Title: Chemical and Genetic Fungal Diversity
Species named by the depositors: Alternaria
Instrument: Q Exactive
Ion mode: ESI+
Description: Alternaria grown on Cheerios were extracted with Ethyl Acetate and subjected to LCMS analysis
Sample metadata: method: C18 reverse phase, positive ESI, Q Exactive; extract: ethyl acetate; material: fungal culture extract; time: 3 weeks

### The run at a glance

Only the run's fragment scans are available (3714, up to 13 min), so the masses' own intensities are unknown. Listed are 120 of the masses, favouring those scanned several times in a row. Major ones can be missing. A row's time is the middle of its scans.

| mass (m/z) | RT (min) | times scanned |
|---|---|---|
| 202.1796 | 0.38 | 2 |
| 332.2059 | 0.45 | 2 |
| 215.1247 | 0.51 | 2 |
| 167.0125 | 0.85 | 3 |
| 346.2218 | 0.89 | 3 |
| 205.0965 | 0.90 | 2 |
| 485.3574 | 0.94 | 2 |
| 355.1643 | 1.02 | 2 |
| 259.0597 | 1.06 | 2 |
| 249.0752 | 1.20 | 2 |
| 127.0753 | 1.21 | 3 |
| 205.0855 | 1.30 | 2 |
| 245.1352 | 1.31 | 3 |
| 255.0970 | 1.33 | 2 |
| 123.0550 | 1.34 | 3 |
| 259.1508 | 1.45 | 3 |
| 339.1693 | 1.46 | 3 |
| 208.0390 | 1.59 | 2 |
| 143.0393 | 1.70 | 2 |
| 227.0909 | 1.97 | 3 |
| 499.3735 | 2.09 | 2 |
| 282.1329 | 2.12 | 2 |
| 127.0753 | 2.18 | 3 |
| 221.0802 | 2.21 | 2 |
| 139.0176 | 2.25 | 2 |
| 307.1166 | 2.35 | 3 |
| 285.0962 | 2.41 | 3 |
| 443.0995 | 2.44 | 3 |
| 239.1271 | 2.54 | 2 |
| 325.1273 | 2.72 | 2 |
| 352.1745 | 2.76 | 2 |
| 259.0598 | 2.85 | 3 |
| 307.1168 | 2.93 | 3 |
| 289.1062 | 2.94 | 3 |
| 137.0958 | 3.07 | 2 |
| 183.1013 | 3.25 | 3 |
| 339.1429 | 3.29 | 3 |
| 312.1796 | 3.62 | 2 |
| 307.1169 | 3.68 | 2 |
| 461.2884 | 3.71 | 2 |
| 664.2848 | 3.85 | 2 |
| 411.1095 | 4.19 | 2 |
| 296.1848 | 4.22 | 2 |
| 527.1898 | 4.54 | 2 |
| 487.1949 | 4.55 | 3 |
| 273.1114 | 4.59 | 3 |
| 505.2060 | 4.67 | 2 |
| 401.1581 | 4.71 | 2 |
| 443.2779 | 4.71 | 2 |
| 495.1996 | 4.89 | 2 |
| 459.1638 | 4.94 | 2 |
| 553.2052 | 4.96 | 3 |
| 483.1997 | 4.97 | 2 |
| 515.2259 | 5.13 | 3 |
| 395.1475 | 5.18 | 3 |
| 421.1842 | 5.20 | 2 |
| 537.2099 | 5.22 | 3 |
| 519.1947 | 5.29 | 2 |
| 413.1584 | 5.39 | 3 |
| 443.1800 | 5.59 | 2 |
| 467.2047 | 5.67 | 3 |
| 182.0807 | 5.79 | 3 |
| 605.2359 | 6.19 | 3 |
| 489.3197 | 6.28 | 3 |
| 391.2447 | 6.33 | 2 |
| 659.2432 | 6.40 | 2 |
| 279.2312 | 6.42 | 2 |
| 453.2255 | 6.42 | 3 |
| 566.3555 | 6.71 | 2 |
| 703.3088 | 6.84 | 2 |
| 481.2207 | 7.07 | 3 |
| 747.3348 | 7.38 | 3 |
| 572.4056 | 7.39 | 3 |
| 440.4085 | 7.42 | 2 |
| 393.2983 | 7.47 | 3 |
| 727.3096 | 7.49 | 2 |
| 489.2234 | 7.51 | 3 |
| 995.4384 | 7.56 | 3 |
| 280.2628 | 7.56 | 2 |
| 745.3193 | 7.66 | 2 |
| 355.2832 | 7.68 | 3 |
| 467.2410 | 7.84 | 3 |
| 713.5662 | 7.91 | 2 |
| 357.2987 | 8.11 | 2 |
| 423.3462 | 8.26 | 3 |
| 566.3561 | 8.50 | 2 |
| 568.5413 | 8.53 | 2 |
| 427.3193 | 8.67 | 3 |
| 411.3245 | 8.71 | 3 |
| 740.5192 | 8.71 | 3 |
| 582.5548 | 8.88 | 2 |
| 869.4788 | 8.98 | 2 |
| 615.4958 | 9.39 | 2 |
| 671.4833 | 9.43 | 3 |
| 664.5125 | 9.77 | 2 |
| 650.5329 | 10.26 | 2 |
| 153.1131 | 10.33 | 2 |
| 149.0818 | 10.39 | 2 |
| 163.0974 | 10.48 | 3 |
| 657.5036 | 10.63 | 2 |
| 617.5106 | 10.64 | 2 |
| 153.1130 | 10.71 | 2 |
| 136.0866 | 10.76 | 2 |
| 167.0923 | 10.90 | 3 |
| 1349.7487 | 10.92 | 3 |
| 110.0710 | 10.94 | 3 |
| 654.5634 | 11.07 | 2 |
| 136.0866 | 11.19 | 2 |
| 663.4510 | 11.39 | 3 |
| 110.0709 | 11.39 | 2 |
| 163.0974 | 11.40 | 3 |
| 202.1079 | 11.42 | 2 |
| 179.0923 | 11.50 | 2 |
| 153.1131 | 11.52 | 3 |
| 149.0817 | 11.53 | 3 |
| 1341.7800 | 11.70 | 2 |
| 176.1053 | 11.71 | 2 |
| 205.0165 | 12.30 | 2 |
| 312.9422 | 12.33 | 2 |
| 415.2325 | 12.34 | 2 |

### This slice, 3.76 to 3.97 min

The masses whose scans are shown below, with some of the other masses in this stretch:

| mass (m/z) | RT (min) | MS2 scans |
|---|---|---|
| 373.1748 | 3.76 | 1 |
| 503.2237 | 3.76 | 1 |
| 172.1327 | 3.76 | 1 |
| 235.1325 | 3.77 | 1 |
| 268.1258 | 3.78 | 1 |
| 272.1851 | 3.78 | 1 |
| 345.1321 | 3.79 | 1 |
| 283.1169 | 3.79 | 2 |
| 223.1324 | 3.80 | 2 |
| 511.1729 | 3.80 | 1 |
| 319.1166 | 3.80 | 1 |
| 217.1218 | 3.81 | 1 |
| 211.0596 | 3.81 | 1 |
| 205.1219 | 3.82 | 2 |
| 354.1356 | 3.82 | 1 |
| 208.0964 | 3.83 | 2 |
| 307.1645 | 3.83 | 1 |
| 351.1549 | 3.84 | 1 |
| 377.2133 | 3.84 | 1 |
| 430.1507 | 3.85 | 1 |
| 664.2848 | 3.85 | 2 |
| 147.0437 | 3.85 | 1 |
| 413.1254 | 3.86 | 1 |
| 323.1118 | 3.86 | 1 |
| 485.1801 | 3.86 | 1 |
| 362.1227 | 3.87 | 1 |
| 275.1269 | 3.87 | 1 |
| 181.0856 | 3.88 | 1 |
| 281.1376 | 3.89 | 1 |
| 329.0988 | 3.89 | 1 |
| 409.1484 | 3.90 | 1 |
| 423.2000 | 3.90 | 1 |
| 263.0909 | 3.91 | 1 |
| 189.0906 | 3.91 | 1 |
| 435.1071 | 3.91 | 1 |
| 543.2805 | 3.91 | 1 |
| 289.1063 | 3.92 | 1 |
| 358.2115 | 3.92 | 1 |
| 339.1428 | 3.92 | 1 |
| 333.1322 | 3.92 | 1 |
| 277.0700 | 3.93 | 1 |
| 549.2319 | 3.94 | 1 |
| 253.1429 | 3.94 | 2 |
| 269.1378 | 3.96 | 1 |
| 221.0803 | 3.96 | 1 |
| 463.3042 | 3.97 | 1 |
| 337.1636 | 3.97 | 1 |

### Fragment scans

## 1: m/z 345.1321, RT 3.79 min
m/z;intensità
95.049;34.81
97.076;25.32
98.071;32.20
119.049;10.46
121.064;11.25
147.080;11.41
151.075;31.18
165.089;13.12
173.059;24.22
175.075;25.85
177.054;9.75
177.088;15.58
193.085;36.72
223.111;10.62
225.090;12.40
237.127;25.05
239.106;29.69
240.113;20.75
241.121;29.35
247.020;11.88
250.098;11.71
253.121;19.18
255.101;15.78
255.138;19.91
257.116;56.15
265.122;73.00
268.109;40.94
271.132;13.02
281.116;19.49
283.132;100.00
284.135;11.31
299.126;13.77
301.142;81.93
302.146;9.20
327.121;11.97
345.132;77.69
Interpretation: Composition C19H21O6+; not identified further.
Peaks: 95.049 = C6H7O+ | 119.049 = C8H7O+ | 121.064 = C8H9O+ | 147.080 = C10H11O+ loss of C9H10O5 | 151.075 = C9H11O2+ loss of C10H10O4 | 173.059 = C11H9O2+ loss of C8H12O4 | 175.075 = C11H11O2+ loss of C8H10O4 | 177.054 = C10H9O3+ loss of C9H12O3 | 193.085 = C11H13O3+ loss of C8H8O3 | 223.111 = C16H15O+ loss of C3H6O5 | 225.090 = C15H13O2+ loss of C4H8O4 | 237.127 = C17H17O+ loss of C2H4O5 | 239.106 = C16H15O2+ loss of C3H6O4 | 240.113 = C16H16O2+• | 241.121 = C16H17O2+ loss of C3H4O4 | 250.098 = C17H14O2+• | 253.121 = C17H17O2+ loss of C2H4O4 | 255.101 = C16H15O3+ loss of C3H6O3 | 255.138 = C17H19O2+ loss of C2H2O4 | 257.116 = C16H17O3+ loss of C3H4O3 | 265.122 = C18H17O2+ loss of CH4O4 | 268.109 = C17H16O3+• | 271.132 = C17H19O3+ loss of C2H2O3 | 281.116 = C18H17O3+ loss of CH2O2 + H2O | 283.132 = C18H19O3+ loss of CH2O3 | 299.126 = C18H19O4+ loss of CH2O2 | 301.142 = C18H21O4+ loss of CO2 | 327.121 = C19H19O5+ loss of H2O | 345.132 = C19H21O6+ (precursor)

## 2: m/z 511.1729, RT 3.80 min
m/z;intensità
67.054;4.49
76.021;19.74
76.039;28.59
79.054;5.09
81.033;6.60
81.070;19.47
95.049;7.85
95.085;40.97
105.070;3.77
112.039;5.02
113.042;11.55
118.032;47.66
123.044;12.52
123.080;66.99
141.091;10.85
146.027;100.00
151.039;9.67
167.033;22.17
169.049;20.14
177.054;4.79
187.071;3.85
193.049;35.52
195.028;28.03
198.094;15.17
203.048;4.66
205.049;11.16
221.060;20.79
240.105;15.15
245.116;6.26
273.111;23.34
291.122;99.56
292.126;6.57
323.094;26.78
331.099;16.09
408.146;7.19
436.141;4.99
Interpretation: Likely formula C23H30N2O9S ([M+H]+, ion C23H31N2O9S+).
Possible structures for C23H30N2O9S [M+H]+ (probability): CC(=O)NC(CSC1CCCC(C)OC(=O)Cc2cc(O)cc(O)c2C(=O)C1)C(=O)NCC(=O)O (in silico) (22%) | not listed (78%)
Peaks: 67.054 = C5H7+ | 76.021 = C2H6NS+ | 76.039 = C2H6NO2+ | 79.054 = C6H7+ | 81.033 = C5H5O+ | 81.070 = C6H9+ | 95.049 = C6H7O+ | 95.085 = C7H11+ | 112.039 = C5H6NO2+ | 113.042 = C6H9S+ | 118.032 = C4H8NOS+ | 123.044 = C7H7O2+ | 123.080 = C8H11O+ | 141.091 = C8H13O2+ | 146.027 = C5H8NO2S+ | 151.039 = C8H7O3+ | 167.033 = C8H7O4+ | 169.049 = C8H9O4+ | 177.054 = C10H9O3+ | 193.049 = C10H9O4+ | 195.028 = C9H7O5+ | 198.094 = C10H16NOS+ | 205.049 = C11H9O4+ | 221.060 = C15H9O2+ | 240.105 = C12H18NO2S+ | 245.116 = C15H17O3+ | 291.122 = C16H19O5+ | 323.094 = C16H19O5S+ loss of C7H12N2O4 | 331.099 = C18H19O4S+ loss of C5H12N2O5 | 408.146 = C20H26NO6S+ loss of C3H5NO3 | 436.141 = C21H26NO7S+ loss of C2H5NO2

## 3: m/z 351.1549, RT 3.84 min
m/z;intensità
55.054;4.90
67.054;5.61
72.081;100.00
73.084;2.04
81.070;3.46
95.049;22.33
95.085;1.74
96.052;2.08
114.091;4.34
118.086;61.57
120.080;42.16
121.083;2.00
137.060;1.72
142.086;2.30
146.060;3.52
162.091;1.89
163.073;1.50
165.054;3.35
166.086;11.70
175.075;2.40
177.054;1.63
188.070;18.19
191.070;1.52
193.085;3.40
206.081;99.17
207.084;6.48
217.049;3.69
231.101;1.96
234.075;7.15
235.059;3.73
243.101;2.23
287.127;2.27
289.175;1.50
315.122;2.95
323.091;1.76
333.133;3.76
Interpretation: Low-mass fragments fit 120.080 C8H10N+, 118.086 C5H12NO2+, 95.049 C6H7O+, 72.081 C4H10N+, 67.054 C5H7+. Commonly read as 120.080 (phenylalanine immonium), though other structures fit. Candidate ion formulas, none certain: C17H23N2O6+ 0.15. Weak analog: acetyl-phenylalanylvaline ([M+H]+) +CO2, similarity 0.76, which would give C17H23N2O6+.

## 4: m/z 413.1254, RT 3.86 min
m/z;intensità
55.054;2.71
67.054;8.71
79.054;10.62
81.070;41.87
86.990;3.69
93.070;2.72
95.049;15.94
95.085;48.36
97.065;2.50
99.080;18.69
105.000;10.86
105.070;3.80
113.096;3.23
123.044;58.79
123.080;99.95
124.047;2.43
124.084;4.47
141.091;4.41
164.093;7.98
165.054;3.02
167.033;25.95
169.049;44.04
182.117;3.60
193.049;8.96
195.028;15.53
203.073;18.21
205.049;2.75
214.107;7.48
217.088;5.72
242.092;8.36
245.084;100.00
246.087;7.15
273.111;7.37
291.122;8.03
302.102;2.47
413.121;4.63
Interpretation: Likely formula C19H24O8S ([M+H]+, ion C19H25O8S+). Likely class: Macrolides and analogues.
Possible structures for C19H24O8S [M+H]+ (probability): Sumalarin C, CC1CCCC(SCC(O)C(=O)O)CC(=O)c2c(O)cc(O)cc2CC(=O)O1 (24%) | not listed (76%)
Peaks: 67.054 = C5H7+ | 79.054 = C6H7+ | 81.070 = C6H9+ | 95.049 = C6H7O+ | 95.085 = C7H11+ | 99.080 = C6H11O+ | 105.000 = C3H5O2S+ | 123.044 = C7H7O2+ | 123.080 = C8H11O+ | 141.091 = C8H13O2+ | 167.033 = C8H7O4+ | 169.049 = C8H9O4+ | 193.049 = C10H9O4+ | 195.028 = C9H7O5+ | 203.073 = C9H15O3S+ | 217.088 = C10H17O3S+ loss of C9H8O5 | 245.084 = C11H17O4S+ loss of C8H8O4 | 273.111 = C16H17O4+ loss of C3H8O4S | 291.122 = C16H19O5+ loss of C3H6O3S | 413.121 = C19H25O8S+ (precursor)

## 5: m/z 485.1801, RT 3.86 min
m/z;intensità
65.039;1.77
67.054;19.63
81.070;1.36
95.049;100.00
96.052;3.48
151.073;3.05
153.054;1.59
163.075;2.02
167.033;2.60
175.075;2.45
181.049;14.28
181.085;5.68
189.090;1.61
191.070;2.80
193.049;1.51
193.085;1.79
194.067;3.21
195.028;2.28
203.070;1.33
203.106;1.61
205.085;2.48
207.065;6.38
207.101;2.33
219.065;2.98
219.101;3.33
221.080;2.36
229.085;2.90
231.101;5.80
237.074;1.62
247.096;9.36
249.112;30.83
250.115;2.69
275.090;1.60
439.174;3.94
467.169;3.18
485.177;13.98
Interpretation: Composition C26H29O9+; not identified further.
Peaks: 67.054 = C5H7+ | 95.049 = C6H7O+ | 181.049 = C9H9O4+ | 181.085 = C10H13O3+ | 207.065 = C11H11O4+ | 231.101 = C14H15O3+ | 247.096 = C14H15O4+ | 249.112 = C14H17O4+ | 485.177 = C26H29O9+ (precursor)

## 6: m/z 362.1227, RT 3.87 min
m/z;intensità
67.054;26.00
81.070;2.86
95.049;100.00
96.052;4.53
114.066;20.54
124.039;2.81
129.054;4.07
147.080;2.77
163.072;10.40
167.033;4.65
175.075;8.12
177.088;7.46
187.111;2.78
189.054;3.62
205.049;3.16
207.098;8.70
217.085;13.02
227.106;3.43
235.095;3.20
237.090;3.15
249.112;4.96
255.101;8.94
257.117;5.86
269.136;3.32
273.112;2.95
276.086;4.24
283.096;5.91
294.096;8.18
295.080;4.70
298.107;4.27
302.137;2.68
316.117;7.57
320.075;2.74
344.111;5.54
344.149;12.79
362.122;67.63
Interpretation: Composition C18H20NO7+; not identified further.
Peaks: 67.054 = C5H7+ | 95.049 = C6H7O+ | 129.054 = C6H9O3+ | 167.033 = C8H7O4+ loss of C10H13NO3 | 175.075 = C11H11O2+ loss of C7H9NO5 | 217.085 = C13H13O3+ loss of C5H7NO4 | 249.112 = C14H17O4+ loss of C4H3NO3 | 255.101 = C16H15O3+ loss of C2H5NO4 | 257.117 = C16H17O3+ loss of C2H3NO4 | 276.086 = C14H14NO5+ loss of C4H6O2 | 283.096 = C17H15O4+ loss of CH5NO3 | 294.096 = C14H16NO6+ loss of C4H4O | 295.080 = C14H15O7+ loss of C4H5N | 298.107 = C17H16NO4+ loss of CH2O2 + H2O | 316.117 = C17H18NO5+ loss of CH2O2 | 344.111 = C18H18NO6+ loss of H2O | 362.122 = C18H20NO7+ (precursor)

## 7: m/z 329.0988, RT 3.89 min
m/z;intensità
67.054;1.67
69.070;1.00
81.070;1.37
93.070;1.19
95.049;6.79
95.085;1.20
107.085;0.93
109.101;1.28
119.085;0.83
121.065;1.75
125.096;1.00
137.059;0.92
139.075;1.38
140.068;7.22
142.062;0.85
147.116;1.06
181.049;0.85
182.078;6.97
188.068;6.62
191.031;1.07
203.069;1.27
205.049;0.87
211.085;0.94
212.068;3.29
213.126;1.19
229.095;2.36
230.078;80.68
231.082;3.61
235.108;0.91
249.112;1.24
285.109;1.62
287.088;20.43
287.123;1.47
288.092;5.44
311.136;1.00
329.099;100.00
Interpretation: Likely formula C16H18O6 ([M+Na]+, ion C16H18NaO6+).
Peaks: 95.049 = C6H7O+ | 230.078 = C10H14O6+• | 287.088 = C14H16NaO5+ loss of C2H2O | 329.099 = C16H18NaO6+ (precursor)

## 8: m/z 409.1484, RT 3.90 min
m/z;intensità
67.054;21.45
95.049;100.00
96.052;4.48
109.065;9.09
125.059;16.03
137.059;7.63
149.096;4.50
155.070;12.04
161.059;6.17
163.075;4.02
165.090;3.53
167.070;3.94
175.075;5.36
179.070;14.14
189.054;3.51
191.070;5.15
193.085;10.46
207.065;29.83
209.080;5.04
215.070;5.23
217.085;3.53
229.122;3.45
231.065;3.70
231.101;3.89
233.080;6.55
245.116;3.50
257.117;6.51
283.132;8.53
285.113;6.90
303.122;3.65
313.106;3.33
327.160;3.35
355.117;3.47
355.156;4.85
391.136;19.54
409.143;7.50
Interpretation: Tentative composition C20H25O9+.
Peaks: 67.054 = C5H7+ | 95.049 = C6H7O+ | 109.065 = C7H9O+ | 125.059 = C7H9O2+ | 137.059 = C8H9O2+ | 149.096 = C10H13O+ | 155.070 = C8H11O3+ | 161.059 = C10H9O2+ | 163.075 = C10H11O2+ | 175.075 = C11H11O2+ | 179.070 = C10H11O3+ | 191.070 = C11H11O3+ | 193.085 = C11H13O3+ | 207.065 = C11H11O4+ | 209.080 = C11H13O4+ | 215.070 = C13H11O3+ loss of C7H14O6 | 233.080 = C13H13O4+ loss of C7H12O5 | 257.117 = C16H17O3+ loss of C4H8O6 | 283.132 = C18H19O3+ loss of C2H6O6 | 391.136 = C20H23O8+ loss of H2O

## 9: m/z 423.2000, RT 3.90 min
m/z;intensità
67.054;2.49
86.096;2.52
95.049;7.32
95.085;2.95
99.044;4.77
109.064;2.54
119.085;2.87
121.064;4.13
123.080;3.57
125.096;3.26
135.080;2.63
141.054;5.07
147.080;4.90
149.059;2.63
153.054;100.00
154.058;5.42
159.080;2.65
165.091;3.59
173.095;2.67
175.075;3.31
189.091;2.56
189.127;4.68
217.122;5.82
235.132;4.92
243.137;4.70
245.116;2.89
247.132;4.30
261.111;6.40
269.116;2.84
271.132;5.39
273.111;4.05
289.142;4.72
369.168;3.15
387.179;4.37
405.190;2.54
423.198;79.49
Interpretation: Likely formula C22H30O8 ([M+H]+, ion C22H31O8+).
Peaks: 95.049 = C6H7O+ | 99.044 = C5H7O2+ | 121.064 = C8H9O+ | 141.054 = C7H9O3+ | 147.080 = C10H11O+ | 153.054 = C8H9O3+ | 189.127 = C13H17O+ | 217.122 = C14H17O2+ | 235.132 = C14H19O3+ loss of C8H12O5 | 243.137 = C16H19O2+ loss of C6H12O6 | 247.132 = C15H19O3+ loss of C7H12O5 | 261.111 = C15H17O4+ loss of C7H14O4 | 271.132 = C17H19O3+ loss of C5H12O5 | 273.111 = C16H17O4+ loss of C6H14O4 | 289.142 = C17H21O4+ loss of C5H10O4 | 387.179 = C22H27O6+ loss of 2 H2O | 423.198 = C22H31O8+ (precursor)

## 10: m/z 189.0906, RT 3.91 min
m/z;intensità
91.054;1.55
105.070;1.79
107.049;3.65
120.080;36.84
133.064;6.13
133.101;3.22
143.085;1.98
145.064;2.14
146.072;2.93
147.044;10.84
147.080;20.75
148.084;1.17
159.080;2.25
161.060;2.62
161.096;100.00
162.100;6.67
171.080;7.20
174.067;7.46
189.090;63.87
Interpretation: Mass differences fit CO to 161.096, C2H2O to 147.080, C3H6 to 147.044. Low-mass fragments fit 120.080 C8H10N+. Commonly read as 120.080 (phenylalanine immonium), though other structures fit.

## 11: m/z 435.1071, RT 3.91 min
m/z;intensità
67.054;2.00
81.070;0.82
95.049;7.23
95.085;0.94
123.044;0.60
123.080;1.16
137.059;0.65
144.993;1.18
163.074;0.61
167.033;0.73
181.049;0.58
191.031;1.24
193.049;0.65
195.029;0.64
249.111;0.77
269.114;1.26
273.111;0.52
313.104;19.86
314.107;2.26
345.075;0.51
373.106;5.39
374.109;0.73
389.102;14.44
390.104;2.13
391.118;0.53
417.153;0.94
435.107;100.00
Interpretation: Comes out with scan 4, and together they fit one molecule, C19H24O8S, as [M+H]+ there and [M+Na]+ here. [M+Na]+ of C19H24O8S; probably Sumalarin C, CC1CCCC(SCC(O)C(=O)O)CC(=O)c2c(O)cc(O)cc2CC(=O)O1 or a near isomer.
Possible structures for C19H24O8S [M+Na]+ (probability): Sumalarin C, CC1CCCC(SCC(O)C(=O)O)CC(=O)c2c(O)cc(O)cc2CC(=O)O1 (35%) | not listed (65%)
Peaks: 67.054 = C5H7+ | 81.070 = C6H9+ | 95.049 = C6H7O+ | 95.085 = C7H11+ | 123.080 = C8H11O+ | 144.993 = C3H6NaO3S+ | 191.031 = C8H8NaO4+ | 269.114 = C15H18NaO3+ loss of C4H6O5S | 313.104 = C16H18NaO5+ loss of C3H6O3S | 373.106 = C18H22NaO5S+ loss of CH2O3 | 389.102 = C18H22NaO6S+ loss of CH2O2 | 435.107 = C19H24NaO8S+ (precursor)

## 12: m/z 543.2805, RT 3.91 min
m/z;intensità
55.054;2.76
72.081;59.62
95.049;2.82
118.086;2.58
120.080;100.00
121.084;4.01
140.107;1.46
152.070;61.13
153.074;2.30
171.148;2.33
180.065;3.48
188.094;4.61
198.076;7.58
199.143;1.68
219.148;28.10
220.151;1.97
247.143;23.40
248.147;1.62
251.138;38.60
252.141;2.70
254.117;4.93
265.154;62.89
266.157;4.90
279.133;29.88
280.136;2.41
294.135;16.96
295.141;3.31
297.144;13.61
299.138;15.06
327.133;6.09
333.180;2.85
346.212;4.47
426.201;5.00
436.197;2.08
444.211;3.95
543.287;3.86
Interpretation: Likely formula C28H38N4O7 ([M+H]+, ion C28H39N4O7+). Likely class: Polypeptides.
Peaks: 72.081 = C4H10N+ | 120.080 = C8H10N+ | 152.070 = C8H10NO2+ | 198.076 = C9H12NO4+ | 219.148 = C13H19N2O+ | 247.143 = C14H19N2O2+ | 251.138 = C13H19N2O3+ | 254.117 = C16H16NO2+ | 265.154 = C14H21N2O3+ | 279.133 = C14H19N2O4+ | 294.135 = C18H18N2O2+• | 297.144 = C14H21N2O5+ | 299.138 = C17H19N2O3+ | 327.133 = C18H19N2O4+ | 346.212 = C19H28N3O3+ loss of C9H11NO4 | 426.201 = C23H28N3O5+ loss of C5H11NO2

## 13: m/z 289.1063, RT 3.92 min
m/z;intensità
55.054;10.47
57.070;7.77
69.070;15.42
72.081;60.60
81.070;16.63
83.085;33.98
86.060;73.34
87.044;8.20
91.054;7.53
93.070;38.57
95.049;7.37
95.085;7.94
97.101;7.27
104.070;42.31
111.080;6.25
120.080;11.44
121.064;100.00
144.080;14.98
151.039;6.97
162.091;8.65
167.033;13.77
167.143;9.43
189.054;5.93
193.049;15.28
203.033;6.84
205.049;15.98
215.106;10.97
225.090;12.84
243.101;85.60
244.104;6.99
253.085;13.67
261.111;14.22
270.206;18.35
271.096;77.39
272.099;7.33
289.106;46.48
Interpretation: Mass differences fit H2O to 271.096, CO to 261.111, 2 H2O to 253.085, CH2O2 to 243.101. Low-mass fragments fit 144.080 C10H10N+, 121.064 C8H9O+, 120.080 C8H10N+, 111.080 C7H11O+, 104.070 C4H10NO2+, 97.101 C7H13+, 95.085 C7H11+, 95.049 C6H7O+, 93.070 C7H9+, 91.054 C7H7+, 87.044 C4H7O2+, 86.060 C4H8NO+, 83.085 C6H11+, 81.070 C6H9+, 72.081 C4H10N+, 69.070 C5H9+, 57.070 C4H9+, 55.054 C4H7+.

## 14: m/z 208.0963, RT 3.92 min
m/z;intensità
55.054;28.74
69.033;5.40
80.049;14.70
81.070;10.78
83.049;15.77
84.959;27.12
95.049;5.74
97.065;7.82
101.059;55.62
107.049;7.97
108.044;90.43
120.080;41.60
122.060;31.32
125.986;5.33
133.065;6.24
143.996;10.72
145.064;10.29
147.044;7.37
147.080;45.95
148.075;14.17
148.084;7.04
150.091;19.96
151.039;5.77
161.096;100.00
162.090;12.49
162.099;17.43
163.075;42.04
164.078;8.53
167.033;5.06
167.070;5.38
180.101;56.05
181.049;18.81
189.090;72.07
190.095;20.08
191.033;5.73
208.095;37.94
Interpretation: Composition C11H14NO3+; not identified further.
Possible structures (probability): CC(C)C1C(=O)OCc2ccc(C=O)n21 as [M+H]+ (39%) | 5-[2-formyl-5-(hydroxymethyl)pyrrol-1-yl]pentanoic acid, O=Cc1ccc(CO)n1CCCCC(=O)O as [M+H-H2O]+ (in silico) (3%) | not listed (58%)
Peaks: 55.054 = C4H7+ loss of C7H7NO3 | 69.033 = C4H5O+ loss of C7H9NO2 | 80.049 = C5H6N+ loss of C6H8O3 | 81.070 = C6H9+ loss of C5H5NO3 | 83.049 = C5H7O+ loss of C6H7NO2 | 95.049 = C6H7O+ loss of C5H7NO2 | 97.065 = C6H9O+ loss of C5H5NO2 | 101.059 = C5H9O2+ loss of C6H5NO | 107.049 = C7H7O+ loss of C4H7NO2 | 108.044 = C6H6NO+ loss of C5H8O2 | 120.080 = C8H10N+ loss of C3H4O3 | 122.060 = C7H8NO+ loss of C4H6O2 | 133.065 = C9H9O+ loss of C2H5NO2 | 145.064 = C10H9O+ loss of CH5NO2 | 147.044 = C9H7O2+ loss of C2H7NO | 147.080 = C10H11O+ loss of CH3NO2 | 148.075 = C9H10NO+ loss of C2H4O2 | 150.091 = C9H12NO+ loss of C2H2O2 | 151.039 = C8H7O3+ loss of C3H7N | 163.075 = C10H11O2+ loss of CH3NO | 167.070 = C9H11O3+ loss of C2H3N | 180.101 = C10H14NO2+ loss of CO | 208.095 = C11H14NO3+ (precursor)

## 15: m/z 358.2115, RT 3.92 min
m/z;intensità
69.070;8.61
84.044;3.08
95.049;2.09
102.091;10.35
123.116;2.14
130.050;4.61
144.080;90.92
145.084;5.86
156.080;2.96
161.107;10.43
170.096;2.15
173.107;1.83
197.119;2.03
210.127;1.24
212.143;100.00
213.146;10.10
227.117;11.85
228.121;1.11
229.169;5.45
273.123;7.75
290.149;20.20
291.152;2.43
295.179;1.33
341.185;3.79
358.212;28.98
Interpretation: Tentatively Solitumidine A, C=CC(C)(C)c1[nH]c2ccccc2c1CCNC(=O)CCC(N)C(=O)O (C20H27N3O3, [M+H]+).
Possible structures for C20H27N3O3 [M+H]+ (probability): Solitumidine A, C=CC(C)(C)c1[nH]c2ccccc2c1CCNC(=O)CCC(N)C(=O)O (54%) | not listed (46%)
Peaks: 69.070 = C5H9+ | 102.091 = C5H12NO+ | 130.050 = C5H8NO3+ | 144.080 = C10H10N+ | 161.107 = C10H13N2+ loss of C10H15NO3 | 212.143 = C15H18N+ loss of C5H10N2O3 | 227.117 = C14H15N2O+ loss of C6H13NO2 | 229.169 = C15H21N2+ loss of C5H7NO3 | 273.123 = C15H17N2O3+ loss of C5H11N | 290.149 = C15H20N3O3+ loss of C5H8 | 358.212 = C20H28N3O3+ (precursor)

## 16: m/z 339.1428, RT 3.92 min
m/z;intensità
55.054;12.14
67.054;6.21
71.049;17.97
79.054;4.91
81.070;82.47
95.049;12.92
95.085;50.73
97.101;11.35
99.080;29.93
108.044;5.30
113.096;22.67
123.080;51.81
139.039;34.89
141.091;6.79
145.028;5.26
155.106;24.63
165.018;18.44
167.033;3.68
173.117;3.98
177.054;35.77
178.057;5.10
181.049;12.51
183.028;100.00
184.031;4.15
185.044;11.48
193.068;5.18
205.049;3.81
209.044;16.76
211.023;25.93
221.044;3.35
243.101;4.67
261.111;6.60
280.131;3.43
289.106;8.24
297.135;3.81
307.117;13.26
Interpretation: Likely formula C17H22O7 ([M+H]+, ion C17H23O7+). Likely class: Macrolides and analogues.
Peaks: 55.054 = C4H7+ | 67.054 = C5H7+ | 71.049 = C4H7O+ | 79.054 = C6H7+ | 81.070 = C6H9+ | 95.049 = C6H7O+ | 95.085 = C7H11+ | 97.101 = C7H13+ | 99.080 = C6H11O+ | 113.096 = C7H13O+ | 123.080 = C8H11O+ | 139.039 = C7H7O3+ | 141.091 = C8H13O2+ loss of C9H10O5 | 145.028 = C9H5O2+ loss of C8H18O5 | 155.106 = C9H15O2+ loss of C8H8O5 | 165.018 = C8H5O4+ loss of C9H18O3 | 177.054 = C10H9O3+ loss of C7H14O4 | 181.049 = C9H9O4+ loss of C8H14O3 | 183.028 = C8H7O5+ loss of C9H16O2 | 185.044 = C8H9O5+ loss of C9H14O2 | 209.044 = C10H9O5+ loss of C7H14O2 | 211.023 = C9H7O6+ loss of C8H16O | 243.101 = C15H15O3+ | 261.111 = C15H17O4+ loss of C2H6O3 | 289.106 = C16H17O5+ | 307.117 = C16H19O6+ loss of CH4O

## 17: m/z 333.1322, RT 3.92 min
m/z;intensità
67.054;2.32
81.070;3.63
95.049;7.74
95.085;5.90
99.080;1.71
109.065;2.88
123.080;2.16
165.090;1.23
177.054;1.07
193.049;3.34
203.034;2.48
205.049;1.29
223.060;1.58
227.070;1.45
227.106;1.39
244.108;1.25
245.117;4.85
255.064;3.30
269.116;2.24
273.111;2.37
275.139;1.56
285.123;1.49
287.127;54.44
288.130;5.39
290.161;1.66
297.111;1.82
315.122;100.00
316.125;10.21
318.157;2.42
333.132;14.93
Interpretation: Likely formula C18H20O6 ([M+H]+, ion C18H21O6+).
Peaks: 95.049 = C6H7O+ | 95.085 = C7H11+ | 245.117 = C15H17O3+ loss of C3H4O3 | 287.127 = C17H19O4+ loss of CH2O2 | 315.122 = C18H19O5+ loss of H2O | 333.132 = C18H21O6+ (precursor)

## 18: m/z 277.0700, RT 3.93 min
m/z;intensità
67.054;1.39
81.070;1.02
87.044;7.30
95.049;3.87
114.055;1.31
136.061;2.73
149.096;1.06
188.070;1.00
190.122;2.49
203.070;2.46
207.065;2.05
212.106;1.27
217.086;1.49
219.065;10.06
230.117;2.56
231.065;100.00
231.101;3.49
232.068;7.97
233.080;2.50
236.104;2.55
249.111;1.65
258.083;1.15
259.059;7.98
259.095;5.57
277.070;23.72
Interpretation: Likely formula C14H12O6 ([M+H]+, ion C14H13O6+). A better scan would help confirm this.
Peaks: 87.044 = C4H7O2+ loss of C10H6O4 | 219.065 = C12H11O4+ loss of C2H2O2 | 231.065 = C13H11O4+ loss of CH2O2 | 259.059 = C14H11O5+ loss of H2O | 277.070 = C14H13O6+ (precursor)

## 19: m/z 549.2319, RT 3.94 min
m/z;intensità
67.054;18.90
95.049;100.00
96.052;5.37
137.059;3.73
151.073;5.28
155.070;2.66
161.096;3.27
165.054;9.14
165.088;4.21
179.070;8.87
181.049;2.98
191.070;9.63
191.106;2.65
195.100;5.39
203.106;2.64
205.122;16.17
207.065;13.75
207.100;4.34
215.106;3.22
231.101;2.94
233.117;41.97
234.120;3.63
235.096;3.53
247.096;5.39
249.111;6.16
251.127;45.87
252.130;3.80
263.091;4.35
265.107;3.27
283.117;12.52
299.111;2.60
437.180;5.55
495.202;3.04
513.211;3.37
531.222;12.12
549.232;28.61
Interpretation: Composition C28H37O11+; not identified further.
Peaks: 67.054 = C5H7+ | 95.049 = C6H7O+ | 165.054 = C9H9O3+ | 179.070 = C10H11O3+ | 191.070 = C11H11O3+ | 205.122 = C13H17O2+ | 207.065 = C11H11O4+ | 207.100 = C12H15O3+ | 233.117 = C14H17O3+ | 247.096 = C14H15O4+ | 249.111 = C14H17O4+ | 251.127 = C14H19O4+ | 263.091 = C14H15O5+ | 283.117 = C14H19O6+ | 437.180 = C22H29O9+ loss of C6H8O2 | 531.222 = C28H35O10+ loss of H2O | 549.232 = C28H37O11+ (precursor)

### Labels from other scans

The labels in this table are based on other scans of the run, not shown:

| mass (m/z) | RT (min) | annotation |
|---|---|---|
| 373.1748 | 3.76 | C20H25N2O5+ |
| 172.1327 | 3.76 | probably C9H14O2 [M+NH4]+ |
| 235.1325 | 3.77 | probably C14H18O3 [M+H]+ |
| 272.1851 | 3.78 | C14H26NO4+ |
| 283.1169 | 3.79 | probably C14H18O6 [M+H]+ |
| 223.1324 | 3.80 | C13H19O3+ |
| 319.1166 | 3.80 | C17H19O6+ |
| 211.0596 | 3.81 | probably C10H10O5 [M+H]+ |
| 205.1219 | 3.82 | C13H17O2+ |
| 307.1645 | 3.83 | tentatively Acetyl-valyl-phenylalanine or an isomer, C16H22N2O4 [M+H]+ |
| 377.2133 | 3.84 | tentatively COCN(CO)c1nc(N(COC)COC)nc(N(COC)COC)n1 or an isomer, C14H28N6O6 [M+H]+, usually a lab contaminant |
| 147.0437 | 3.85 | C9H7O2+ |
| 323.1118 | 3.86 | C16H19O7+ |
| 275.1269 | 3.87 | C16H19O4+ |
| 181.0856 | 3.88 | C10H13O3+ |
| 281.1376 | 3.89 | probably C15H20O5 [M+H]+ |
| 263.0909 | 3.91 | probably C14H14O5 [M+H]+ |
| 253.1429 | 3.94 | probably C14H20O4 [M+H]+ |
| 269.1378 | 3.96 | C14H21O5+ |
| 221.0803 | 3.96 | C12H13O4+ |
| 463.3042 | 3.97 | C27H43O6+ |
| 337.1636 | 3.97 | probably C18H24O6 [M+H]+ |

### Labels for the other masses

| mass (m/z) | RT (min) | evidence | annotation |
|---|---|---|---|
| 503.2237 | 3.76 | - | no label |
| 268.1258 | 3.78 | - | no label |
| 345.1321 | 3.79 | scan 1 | C19H21O6+ |
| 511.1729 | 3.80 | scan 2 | probably C23H30N2O9S [M+H]+ |
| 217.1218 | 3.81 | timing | probably [M+H-H2O]+ of the molecule that gives 235.1325 (C14H18O3) |
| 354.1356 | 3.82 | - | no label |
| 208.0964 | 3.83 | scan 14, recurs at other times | C11H14NO3+ (perhaps background, or a peak's tail) |
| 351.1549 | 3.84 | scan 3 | no label |
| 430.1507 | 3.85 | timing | probably [M+NH4]+ of the molecule that gives 435.1071 (likely Sumalarin C or an isomer) |
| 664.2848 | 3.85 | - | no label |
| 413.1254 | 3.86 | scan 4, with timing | probably [M+H]+ of the molecule that gives 435.1071 (likely Sumalarin C or an isomer) |
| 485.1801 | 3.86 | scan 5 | C26H29O9+ |
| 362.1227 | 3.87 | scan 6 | C18H20NO7+ |
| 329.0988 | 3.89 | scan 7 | probably C16H18O6 [M+Na]+ |
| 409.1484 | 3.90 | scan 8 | tentatively C20H25O9+ |
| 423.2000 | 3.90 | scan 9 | probably C22H30O8 [M+H]+ |
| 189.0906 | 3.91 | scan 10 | no label |
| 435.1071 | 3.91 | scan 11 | likely Sumalarin C or an isomer, C19H24O8S [M+Na]+ |
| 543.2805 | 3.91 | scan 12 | probably C28H38N4O7 [M+H]+ |
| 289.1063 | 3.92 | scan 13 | no label |
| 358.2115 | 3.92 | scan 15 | tentatively Solitumidine A, C20H27N3O3 [M+H]+ |
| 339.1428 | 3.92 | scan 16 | probably C17H22O7 [M+H]+ |
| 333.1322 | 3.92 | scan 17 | probably C18H20O6 [M+H]+ |
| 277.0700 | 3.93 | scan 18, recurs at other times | probably C14H12O6 [M+H]+ (perhaps background, or a peak's tail) |
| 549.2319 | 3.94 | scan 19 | C28H37O11+ |

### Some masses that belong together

- At 3.77 min, 2 masses probably come from one molecule, C14H18O3: 235.1325 [M+H]+ and 217.1218 [M+H-H2O]+.
- At 3.91 min, 3 masses probably come from one molecule, likely Sumalarin C or an isomer (C19H24O8S): 435.1071 [M+Na]+, 413.1254 [M+H]+ and 430.1507 [M+NH4]+.